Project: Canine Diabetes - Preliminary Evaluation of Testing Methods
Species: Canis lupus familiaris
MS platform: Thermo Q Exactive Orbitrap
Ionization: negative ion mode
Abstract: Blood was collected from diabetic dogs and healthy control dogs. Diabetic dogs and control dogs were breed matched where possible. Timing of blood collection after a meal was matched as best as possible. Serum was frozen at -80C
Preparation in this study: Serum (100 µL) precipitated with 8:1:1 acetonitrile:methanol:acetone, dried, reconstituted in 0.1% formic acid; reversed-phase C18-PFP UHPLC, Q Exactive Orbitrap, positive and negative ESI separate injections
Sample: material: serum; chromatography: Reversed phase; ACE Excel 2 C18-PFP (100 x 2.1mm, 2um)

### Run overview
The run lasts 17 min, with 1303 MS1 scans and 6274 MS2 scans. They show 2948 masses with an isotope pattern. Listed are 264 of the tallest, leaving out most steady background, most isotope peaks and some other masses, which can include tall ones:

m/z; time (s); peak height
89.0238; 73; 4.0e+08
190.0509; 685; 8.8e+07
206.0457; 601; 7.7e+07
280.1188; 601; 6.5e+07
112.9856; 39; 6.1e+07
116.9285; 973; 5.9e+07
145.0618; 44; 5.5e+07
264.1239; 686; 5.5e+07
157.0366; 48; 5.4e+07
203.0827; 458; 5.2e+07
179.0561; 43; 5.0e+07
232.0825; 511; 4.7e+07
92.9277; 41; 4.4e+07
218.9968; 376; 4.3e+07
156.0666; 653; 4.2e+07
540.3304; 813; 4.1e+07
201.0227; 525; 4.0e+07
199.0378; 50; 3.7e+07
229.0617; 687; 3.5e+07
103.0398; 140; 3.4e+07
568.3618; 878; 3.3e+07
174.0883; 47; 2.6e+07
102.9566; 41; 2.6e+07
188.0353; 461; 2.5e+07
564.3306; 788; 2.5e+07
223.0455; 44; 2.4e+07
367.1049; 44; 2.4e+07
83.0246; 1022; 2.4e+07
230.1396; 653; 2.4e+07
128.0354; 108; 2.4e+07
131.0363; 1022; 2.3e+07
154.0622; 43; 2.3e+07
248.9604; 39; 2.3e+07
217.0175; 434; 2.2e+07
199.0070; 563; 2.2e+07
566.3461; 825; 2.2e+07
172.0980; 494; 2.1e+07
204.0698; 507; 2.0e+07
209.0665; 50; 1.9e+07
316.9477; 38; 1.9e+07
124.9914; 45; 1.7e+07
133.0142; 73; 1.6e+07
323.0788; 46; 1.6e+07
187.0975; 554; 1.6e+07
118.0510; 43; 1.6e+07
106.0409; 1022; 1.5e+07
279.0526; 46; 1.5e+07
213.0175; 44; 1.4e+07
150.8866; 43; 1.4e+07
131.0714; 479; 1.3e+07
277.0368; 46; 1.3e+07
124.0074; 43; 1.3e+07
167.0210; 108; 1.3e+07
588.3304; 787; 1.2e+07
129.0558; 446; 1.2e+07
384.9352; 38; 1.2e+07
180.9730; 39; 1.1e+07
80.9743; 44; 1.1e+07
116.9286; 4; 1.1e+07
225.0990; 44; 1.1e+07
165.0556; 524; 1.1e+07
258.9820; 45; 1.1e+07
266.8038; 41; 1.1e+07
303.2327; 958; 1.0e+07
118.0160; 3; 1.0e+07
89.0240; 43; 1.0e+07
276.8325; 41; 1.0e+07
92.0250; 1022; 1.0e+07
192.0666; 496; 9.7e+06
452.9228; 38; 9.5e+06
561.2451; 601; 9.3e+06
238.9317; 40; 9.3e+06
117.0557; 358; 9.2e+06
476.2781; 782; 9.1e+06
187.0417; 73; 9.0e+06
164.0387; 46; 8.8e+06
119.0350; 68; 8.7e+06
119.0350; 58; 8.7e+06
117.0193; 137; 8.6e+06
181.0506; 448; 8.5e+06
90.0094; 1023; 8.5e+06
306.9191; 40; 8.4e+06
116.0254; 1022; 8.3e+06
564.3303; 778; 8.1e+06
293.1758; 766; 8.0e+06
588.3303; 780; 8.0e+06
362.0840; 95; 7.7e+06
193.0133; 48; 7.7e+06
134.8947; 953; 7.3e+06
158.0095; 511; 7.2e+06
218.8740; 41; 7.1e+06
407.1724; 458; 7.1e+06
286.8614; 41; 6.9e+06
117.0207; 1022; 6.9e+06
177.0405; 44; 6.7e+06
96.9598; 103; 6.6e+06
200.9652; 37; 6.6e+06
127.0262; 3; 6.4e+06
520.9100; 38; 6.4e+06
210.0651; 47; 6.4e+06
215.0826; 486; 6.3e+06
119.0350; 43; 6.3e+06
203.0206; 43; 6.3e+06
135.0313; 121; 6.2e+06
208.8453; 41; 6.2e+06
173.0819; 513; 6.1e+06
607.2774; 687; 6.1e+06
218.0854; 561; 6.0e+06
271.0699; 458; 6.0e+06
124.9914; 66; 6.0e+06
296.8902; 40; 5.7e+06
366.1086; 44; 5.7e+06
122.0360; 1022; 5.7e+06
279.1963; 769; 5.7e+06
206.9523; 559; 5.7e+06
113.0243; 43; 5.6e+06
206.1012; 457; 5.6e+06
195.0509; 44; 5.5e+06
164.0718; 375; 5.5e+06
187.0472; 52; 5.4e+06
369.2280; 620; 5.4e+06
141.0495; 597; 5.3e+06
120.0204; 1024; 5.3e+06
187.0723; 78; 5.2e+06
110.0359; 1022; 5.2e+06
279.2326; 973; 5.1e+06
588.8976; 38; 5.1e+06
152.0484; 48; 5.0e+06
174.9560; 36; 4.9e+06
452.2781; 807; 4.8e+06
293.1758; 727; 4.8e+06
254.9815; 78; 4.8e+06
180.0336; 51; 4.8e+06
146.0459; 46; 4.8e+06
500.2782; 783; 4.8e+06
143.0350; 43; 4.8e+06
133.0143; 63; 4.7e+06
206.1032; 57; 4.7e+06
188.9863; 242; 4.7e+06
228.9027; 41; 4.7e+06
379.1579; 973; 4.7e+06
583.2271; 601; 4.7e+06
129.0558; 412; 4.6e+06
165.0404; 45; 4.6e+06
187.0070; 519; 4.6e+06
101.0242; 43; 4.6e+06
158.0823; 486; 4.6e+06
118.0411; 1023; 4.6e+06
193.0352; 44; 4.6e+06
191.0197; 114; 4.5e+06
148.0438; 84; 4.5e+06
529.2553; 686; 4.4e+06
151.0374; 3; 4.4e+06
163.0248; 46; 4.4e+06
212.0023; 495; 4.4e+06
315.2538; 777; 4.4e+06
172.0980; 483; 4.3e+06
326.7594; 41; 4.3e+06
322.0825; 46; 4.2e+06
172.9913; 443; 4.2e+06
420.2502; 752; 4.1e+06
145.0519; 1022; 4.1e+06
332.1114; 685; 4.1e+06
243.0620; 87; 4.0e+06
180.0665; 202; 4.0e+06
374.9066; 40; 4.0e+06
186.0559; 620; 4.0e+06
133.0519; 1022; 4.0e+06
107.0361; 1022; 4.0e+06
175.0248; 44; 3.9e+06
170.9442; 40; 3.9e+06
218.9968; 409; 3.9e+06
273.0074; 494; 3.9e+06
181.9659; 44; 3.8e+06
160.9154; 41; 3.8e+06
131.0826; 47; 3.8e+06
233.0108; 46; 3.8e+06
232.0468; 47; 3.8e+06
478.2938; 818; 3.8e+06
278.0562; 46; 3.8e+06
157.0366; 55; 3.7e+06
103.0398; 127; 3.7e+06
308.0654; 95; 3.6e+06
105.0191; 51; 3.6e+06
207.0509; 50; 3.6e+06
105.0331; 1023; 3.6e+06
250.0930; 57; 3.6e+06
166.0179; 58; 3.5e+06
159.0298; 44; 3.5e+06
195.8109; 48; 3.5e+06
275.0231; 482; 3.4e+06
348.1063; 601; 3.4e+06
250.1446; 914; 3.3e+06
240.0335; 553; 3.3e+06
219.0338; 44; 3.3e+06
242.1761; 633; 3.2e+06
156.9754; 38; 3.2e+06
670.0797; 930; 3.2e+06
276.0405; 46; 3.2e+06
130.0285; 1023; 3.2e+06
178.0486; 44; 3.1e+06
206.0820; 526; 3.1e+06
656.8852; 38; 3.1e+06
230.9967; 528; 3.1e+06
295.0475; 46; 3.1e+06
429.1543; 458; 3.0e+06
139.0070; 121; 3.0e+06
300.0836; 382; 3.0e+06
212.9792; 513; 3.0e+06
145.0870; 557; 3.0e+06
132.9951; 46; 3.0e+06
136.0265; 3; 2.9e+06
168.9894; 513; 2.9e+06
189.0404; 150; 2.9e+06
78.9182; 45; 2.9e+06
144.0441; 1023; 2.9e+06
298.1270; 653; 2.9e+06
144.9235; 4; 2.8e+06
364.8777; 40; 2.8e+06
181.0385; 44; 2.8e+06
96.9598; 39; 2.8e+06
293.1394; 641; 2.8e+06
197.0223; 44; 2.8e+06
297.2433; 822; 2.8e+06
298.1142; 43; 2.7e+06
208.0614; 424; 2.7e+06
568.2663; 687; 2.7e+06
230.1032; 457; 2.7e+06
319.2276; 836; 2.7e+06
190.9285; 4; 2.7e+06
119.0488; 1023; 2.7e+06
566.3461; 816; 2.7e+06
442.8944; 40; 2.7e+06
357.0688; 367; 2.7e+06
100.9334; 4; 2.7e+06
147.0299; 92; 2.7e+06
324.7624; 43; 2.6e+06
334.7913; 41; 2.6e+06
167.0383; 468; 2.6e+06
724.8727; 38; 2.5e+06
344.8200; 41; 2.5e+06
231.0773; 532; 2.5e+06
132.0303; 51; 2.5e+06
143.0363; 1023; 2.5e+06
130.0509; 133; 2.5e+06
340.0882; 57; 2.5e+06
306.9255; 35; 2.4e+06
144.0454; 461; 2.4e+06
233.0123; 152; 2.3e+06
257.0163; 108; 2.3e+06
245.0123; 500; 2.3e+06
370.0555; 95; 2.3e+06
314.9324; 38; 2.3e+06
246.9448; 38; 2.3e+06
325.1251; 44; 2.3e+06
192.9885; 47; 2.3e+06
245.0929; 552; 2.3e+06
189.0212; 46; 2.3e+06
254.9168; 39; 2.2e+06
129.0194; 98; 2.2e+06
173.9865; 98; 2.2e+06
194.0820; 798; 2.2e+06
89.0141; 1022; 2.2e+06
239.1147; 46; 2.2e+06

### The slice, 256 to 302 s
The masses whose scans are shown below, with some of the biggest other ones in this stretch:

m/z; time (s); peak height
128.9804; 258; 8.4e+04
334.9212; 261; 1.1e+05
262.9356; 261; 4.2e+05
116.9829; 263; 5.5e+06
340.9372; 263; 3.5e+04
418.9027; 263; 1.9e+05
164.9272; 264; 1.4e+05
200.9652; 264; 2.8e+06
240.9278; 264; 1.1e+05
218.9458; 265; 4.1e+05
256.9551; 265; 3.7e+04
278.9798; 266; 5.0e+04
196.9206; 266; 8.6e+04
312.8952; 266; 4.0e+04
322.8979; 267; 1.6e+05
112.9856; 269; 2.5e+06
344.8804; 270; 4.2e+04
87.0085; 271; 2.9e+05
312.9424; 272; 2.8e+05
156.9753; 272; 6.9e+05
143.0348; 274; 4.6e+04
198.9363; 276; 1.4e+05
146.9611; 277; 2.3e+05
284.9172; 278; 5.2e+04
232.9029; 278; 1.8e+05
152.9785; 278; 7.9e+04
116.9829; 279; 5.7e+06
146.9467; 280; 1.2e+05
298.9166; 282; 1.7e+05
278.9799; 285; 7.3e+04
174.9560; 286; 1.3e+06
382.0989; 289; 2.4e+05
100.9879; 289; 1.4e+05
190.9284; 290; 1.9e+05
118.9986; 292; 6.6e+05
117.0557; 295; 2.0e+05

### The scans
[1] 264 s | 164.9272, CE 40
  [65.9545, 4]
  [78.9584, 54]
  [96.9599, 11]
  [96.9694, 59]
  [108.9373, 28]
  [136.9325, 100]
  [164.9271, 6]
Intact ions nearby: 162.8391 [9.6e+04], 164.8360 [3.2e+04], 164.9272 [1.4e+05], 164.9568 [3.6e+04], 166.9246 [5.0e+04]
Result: Likely inorganic or metal-containing ion.

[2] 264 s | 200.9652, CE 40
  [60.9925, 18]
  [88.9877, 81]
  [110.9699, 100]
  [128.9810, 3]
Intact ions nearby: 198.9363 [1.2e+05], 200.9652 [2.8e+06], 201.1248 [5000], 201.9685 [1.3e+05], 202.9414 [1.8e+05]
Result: Likely inorganic or metal-containing ion.

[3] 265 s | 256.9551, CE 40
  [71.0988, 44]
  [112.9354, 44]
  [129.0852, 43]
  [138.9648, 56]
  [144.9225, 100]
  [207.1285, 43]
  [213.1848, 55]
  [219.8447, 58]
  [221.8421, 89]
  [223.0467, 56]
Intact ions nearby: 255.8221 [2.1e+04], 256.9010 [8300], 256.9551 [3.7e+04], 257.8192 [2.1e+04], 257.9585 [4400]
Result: Likely inorganic or metal-containing ion. A better scan would help confirm this.

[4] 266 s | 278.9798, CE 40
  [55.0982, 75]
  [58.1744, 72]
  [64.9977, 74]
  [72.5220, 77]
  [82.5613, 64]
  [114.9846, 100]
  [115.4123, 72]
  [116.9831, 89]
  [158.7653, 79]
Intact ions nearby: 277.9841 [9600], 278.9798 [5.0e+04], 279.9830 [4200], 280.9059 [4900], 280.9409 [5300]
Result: Likely inorganic or metal-containing ion. A better scan would help confirm this.

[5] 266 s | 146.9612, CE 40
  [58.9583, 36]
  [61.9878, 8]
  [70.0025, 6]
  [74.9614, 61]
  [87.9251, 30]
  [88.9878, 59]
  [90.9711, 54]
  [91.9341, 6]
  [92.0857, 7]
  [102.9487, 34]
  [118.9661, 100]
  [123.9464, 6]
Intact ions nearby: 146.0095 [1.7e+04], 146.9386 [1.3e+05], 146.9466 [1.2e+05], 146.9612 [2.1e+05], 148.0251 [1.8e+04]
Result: Likely inorganic or metal-containing ion. The spectrum may be mixed.

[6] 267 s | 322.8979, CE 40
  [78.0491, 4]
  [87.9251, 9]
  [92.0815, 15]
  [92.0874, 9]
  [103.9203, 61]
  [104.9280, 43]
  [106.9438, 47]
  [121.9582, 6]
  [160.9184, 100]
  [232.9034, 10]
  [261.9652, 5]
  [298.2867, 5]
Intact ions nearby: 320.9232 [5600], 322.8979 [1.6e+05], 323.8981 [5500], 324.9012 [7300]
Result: Likely inorganic or metal-containing ion.

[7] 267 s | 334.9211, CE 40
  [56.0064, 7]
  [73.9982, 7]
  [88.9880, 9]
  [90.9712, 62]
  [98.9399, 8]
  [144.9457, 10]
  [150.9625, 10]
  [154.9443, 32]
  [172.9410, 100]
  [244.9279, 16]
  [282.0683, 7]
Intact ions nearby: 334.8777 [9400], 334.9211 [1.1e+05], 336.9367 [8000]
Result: Likely inorganic or metal-containing ion.

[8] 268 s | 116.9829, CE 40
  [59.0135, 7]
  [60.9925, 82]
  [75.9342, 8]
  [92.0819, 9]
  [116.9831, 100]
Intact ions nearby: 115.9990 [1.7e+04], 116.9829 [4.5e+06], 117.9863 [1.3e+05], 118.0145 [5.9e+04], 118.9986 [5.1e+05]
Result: Ion C3HO5-, likely [M-H]- of C3H2O5; structure open.
Assigned peaks:
60.9925: CHO3- (loss of C2O2)
116.9831: C3HO5- precursor

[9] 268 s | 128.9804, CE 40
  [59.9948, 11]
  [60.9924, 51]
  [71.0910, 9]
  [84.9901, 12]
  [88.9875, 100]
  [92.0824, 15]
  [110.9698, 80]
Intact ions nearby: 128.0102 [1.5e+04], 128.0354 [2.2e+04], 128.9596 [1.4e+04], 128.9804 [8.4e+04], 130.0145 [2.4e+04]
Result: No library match. No confident formula. Neutral losses: H2O to 110.9698, CO2 to 84.9901.

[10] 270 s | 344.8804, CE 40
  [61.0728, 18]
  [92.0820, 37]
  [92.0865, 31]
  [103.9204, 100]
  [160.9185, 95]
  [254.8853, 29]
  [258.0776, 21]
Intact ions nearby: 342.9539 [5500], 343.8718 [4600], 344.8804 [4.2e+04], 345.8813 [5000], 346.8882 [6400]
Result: Likely inorganic or metal-containing ion.

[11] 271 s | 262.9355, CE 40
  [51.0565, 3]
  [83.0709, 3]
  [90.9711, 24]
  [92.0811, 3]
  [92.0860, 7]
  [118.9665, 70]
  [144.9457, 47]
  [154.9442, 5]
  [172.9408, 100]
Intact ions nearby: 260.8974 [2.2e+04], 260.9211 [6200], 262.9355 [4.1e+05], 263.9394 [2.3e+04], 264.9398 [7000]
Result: Likely inorganic or metal-containing ion.

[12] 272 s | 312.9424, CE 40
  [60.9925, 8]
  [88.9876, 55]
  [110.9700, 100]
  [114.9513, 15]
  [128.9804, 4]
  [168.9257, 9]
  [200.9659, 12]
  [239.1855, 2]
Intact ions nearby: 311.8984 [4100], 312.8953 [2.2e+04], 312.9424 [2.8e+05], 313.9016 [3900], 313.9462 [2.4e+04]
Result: Likely inorganic or metal-containing ion.

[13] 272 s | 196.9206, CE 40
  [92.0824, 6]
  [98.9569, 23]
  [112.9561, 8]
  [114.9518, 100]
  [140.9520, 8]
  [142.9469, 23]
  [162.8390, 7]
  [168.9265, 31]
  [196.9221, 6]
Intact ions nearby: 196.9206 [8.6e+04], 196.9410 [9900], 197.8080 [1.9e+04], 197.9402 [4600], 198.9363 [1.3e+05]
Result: Likely inorganic or metal-containing ion.

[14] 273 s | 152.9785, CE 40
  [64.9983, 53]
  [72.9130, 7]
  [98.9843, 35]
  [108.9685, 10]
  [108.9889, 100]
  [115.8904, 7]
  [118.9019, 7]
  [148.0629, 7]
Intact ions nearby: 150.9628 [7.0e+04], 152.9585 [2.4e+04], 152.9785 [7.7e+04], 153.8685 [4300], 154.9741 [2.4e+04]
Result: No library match. No confident formula. Neutral losses: CO2 to 108.9889.

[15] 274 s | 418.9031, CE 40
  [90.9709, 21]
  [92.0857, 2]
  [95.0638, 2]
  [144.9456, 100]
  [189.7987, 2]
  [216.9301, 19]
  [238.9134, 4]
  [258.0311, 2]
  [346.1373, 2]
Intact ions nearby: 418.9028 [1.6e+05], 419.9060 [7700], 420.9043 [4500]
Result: Likely inorganic or metal-containing ion.

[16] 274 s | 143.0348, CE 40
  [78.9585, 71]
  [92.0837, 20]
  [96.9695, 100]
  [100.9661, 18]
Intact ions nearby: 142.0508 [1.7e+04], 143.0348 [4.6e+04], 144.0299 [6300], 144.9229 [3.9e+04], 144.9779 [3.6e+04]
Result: Tentative composition C6H7O4-. Some main peaks are unassigned, so the spectrum may be mixed.

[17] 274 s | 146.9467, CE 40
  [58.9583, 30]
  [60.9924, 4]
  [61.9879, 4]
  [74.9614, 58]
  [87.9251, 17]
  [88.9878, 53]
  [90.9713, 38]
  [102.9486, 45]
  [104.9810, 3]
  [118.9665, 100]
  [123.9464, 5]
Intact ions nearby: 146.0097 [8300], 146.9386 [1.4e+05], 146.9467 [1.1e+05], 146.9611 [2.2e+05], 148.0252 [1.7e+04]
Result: Likely inorganic or metal-containing ion. The spectrum may be mixed.

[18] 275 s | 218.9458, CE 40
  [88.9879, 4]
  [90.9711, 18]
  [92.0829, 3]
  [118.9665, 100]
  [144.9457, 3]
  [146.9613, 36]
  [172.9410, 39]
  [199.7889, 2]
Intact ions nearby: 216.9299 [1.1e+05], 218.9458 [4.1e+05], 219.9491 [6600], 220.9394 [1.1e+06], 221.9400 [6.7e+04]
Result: Likely inorganic or metal-containing ion.

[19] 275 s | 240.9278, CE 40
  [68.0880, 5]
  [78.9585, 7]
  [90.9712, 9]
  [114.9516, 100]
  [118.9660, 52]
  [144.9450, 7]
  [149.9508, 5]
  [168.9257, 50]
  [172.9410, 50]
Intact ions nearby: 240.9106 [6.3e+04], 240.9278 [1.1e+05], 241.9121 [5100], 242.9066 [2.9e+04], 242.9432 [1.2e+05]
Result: Likely inorganic or metal-containing ion.

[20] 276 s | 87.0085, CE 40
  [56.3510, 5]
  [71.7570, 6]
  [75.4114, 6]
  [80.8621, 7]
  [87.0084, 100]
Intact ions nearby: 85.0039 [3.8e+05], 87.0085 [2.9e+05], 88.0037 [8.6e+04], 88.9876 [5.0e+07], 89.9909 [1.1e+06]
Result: Ion formula C3H3O3-; adduct and structure open. A better scan would help confirm this.

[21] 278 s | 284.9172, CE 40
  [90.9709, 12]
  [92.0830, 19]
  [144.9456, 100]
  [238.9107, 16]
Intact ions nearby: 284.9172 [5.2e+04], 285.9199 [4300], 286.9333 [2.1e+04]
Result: Likely inorganic or metal-containing ion.

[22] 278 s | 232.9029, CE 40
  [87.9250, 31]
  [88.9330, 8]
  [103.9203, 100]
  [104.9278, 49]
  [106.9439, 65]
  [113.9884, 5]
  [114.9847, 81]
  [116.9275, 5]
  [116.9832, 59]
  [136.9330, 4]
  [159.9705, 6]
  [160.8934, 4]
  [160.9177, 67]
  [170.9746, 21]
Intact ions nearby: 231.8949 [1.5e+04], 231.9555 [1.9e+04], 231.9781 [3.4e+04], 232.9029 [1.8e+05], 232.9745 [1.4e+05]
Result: Likely inorganic or metal-containing ion.

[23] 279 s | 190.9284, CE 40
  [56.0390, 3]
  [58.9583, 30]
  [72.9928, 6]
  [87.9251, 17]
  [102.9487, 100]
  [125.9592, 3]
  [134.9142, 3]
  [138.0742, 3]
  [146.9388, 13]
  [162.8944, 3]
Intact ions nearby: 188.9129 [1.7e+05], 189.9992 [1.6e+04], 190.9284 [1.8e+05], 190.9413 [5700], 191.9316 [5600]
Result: Likely inorganic or metal-containing ion.

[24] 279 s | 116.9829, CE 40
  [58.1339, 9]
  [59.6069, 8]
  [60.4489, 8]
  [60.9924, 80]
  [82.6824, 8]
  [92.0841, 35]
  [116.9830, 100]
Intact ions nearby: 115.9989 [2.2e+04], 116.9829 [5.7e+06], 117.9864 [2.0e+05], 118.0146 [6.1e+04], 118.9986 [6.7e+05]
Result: Ion C3HO5-, likely [M-H]- of C3H2O5; structure open. Likely class: Carboxylic acids and derivatives.
Assigned peaks:
60.9924: CHO3- (loss of C2O2)
116.9830: C3HO5- precursor
Possible structures for C3H2O5 [M-H]- (probability):
carboxy 2-oxoacetate, O=CC(=O)OC(=O)O, p=15%
O=C1OC(=O)C(O)O1 (in silico), p=14%
3,3-dihydroxyoxetane-2,4-dione, O=C1OC(=O)C1(O)O, p=4%
something else, p=67%

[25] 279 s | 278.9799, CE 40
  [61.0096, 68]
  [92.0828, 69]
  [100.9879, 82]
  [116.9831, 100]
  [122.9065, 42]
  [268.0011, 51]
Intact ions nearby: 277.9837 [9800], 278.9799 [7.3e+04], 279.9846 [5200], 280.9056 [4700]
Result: Likely inorganic or metal-containing ion. A better scan would help confirm this.

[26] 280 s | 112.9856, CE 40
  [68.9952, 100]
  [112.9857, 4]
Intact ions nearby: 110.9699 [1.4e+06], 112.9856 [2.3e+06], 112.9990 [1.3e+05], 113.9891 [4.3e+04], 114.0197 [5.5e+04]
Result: Likely Trifluoroacetic acid, O=C(O)C(F)(F)F (C2HF3O2, [M-H]-). Likely class: Carboxylic acids and derivatives. A better scan would help confirm this.
Assigned peaks:
68.9952: CF3- (loss of CO2)
112.9857: C2F3O2- precursor
Possible structures for C2HF3O2 [M-H]- (probability):
Trifluoroacetic acid, O=C(O)C(F)(F)F, p=77%
something else, p=23%

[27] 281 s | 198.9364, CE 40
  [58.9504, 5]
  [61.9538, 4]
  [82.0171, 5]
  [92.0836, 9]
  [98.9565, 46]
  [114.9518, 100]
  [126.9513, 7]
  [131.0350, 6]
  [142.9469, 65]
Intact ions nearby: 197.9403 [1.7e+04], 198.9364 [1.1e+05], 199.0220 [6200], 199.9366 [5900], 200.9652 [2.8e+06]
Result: Likely inorganic or metal-containing ion.

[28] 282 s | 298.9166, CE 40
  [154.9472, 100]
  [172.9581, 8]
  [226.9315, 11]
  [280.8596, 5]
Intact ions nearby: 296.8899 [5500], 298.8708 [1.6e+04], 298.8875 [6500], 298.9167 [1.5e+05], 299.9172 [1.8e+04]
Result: Likely inorganic or metal-containing ion.

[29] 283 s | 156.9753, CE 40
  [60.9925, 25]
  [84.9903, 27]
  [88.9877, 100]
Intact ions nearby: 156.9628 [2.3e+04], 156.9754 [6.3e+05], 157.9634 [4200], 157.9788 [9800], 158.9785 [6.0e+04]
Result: Reads as magnesium adduct ion (MgC5H2O3Na-).

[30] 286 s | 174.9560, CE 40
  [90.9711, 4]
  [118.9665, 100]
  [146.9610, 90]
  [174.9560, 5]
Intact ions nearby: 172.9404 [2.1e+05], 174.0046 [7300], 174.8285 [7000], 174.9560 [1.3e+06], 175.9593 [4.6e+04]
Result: Reads as calcium adduct ion (CaC3H3O6-).

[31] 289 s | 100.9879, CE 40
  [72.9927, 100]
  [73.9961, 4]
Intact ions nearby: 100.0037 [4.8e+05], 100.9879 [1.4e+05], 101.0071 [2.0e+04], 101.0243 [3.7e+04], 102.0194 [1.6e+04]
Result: Ion C3HO4-, likely [M-H]- of C3H2O4; structure open.
Assigned peaks:
72.9927: C2HO3- (loss of CO)
Possible structures for C3H2O4 [M-H]- (probability):
4-hydroxyoxetane-2,3-dione, O=C1OC(O)C1=O, p=18%
2,5,6-trioxatricyclo[2.1.1.01,4]hexan-3-ol, OC1OC23OC12O3, p=12%
formyl 2-oxoacetate, O=COC(=O)C=O, p=5%
something else, p=65%

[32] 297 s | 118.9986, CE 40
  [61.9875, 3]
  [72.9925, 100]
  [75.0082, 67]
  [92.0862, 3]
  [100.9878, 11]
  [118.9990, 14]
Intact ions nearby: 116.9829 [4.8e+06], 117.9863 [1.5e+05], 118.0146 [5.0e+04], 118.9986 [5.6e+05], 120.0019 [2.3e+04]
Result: Ion formula C3H3O5-; adduct and structure open.
Assigned peaks:
72.9925: C2HO3- (loss of CH2O2)
75.0082: C2H3O3- (loss of CO2)
100.9878: C3HO4- (loss of H2O)
118.9990: C3H3O5- precursor

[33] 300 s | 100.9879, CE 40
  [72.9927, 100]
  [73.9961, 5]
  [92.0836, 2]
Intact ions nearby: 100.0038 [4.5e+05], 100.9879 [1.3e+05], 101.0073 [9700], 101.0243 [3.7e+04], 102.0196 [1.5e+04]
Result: Ion C3HO4-, likely [M-H]- of C3H2O4; structure open.
Assigned peaks:
72.9927: C2HO3- (loss of CO)
Possible structures for C3H2O4 [M-H]- (probability):
4-hydroxyoxetane-2,3-dione, O=C1OC(O)C1=O, p=18%
2,5,6-trioxatricyclo[2.1.1.01,4]hexan-3-ol, OC1OC23OC12O3, p=12%
formyl 2-oxoacetate, O=COC(=O)C=O, p=5%
something else, p=65%

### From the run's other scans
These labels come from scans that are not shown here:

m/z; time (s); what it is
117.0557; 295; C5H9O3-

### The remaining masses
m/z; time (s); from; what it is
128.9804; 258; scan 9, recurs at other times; unlabelled (perhaps background, or a peak's tail)
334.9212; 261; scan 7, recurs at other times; probably an inorganic or metal-containing ion (perhaps background, or a peak's tail)
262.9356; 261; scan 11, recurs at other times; probably an inorganic or metal-containing ion (perhaps background, or a peak's tail)
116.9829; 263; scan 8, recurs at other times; probably C3H2O5 [M-H]- (perhaps background, or a peak's tail)
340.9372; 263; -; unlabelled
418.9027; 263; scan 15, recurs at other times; probably an inorganic or metal-containing ion (perhaps background, or a peak's tail)
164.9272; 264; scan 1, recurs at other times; probably an inorganic or metal-containing ion (perhaps background, or a peak's tail)
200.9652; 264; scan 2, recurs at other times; probably an inorganic or metal-containing ion (perhaps background, or a peak's tail)
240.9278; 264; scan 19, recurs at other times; probably an inorganic or metal-containing ion (perhaps background, or a peak's tail)
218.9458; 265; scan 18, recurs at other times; probably an inorganic or metal-containing ion (perhaps background, or a peak's tail)
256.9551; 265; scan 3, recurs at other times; probably an inorganic or metal-containing ion (perhaps background, or a peak's tail)
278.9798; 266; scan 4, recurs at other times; probably an inorganic or metal-containing ion (perhaps background, or a peak's tail)
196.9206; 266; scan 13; probably an inorganic or metal-containing ion
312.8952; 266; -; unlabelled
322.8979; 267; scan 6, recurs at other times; probably an inorganic or metal-containing ion (perhaps background, or a peak's tail)
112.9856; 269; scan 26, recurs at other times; likely Trifluoroacetic acid, C2HF3O2 [M-H]-, usually a lab contaminant (perhaps background, or a peak's tail)
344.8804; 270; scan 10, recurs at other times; probably an inorganic or metal-containing ion (perhaps background, or a peak's tail)
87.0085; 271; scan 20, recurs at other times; probably C3H3O3- (perhaps background, or a peak's tail)
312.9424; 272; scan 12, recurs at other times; probably an inorganic or metal-containing ion (perhaps background, or a peak's tail)
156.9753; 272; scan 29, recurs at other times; probably a magnesium adduct ion (perhaps background, or a peak's tail)
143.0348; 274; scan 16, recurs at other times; tentatively C6H7O4- (the spectrum may be mixed) (perhaps background, or a peak's tail)
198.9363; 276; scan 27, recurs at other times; probably an inorganic or metal-containing ion (perhaps background, or a peak's tail)
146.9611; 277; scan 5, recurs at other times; probably an inorganic or metal-containing ion (perhaps background, or a peak's tail)
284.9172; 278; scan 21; probably an inorganic or metal-containing ion
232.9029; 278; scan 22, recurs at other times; probably an inorganic or metal-containing ion (perhaps background, or a peak's tail)
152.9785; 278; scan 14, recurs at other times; unlabelled (perhaps background, or a peak's tail)
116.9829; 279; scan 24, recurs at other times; probably C3H2O5 [M-H]- (perhaps background, or a peak's tail)
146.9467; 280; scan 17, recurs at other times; probably an inorganic or metal-containing ion (perhaps background, or a peak's tail)
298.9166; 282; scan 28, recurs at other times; probably an inorganic or metal-containing ion (perhaps background, or a peak's tail)
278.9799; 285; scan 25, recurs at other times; probably an inorganic or metal-containing ion (perhaps background, or a peak's tail)
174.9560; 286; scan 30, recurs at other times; probably a calcium adduct ion (perhaps background, or a peak's tail)
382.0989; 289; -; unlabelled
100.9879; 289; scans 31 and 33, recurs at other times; probably C3H2O4 [M-H]- (perhaps background, or a peak's tail)
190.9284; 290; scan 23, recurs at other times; probably an inorganic or metal-containing ion (perhaps background, or a peak's tail)
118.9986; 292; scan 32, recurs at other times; C3H3O5- (perhaps background, or a peak's tail)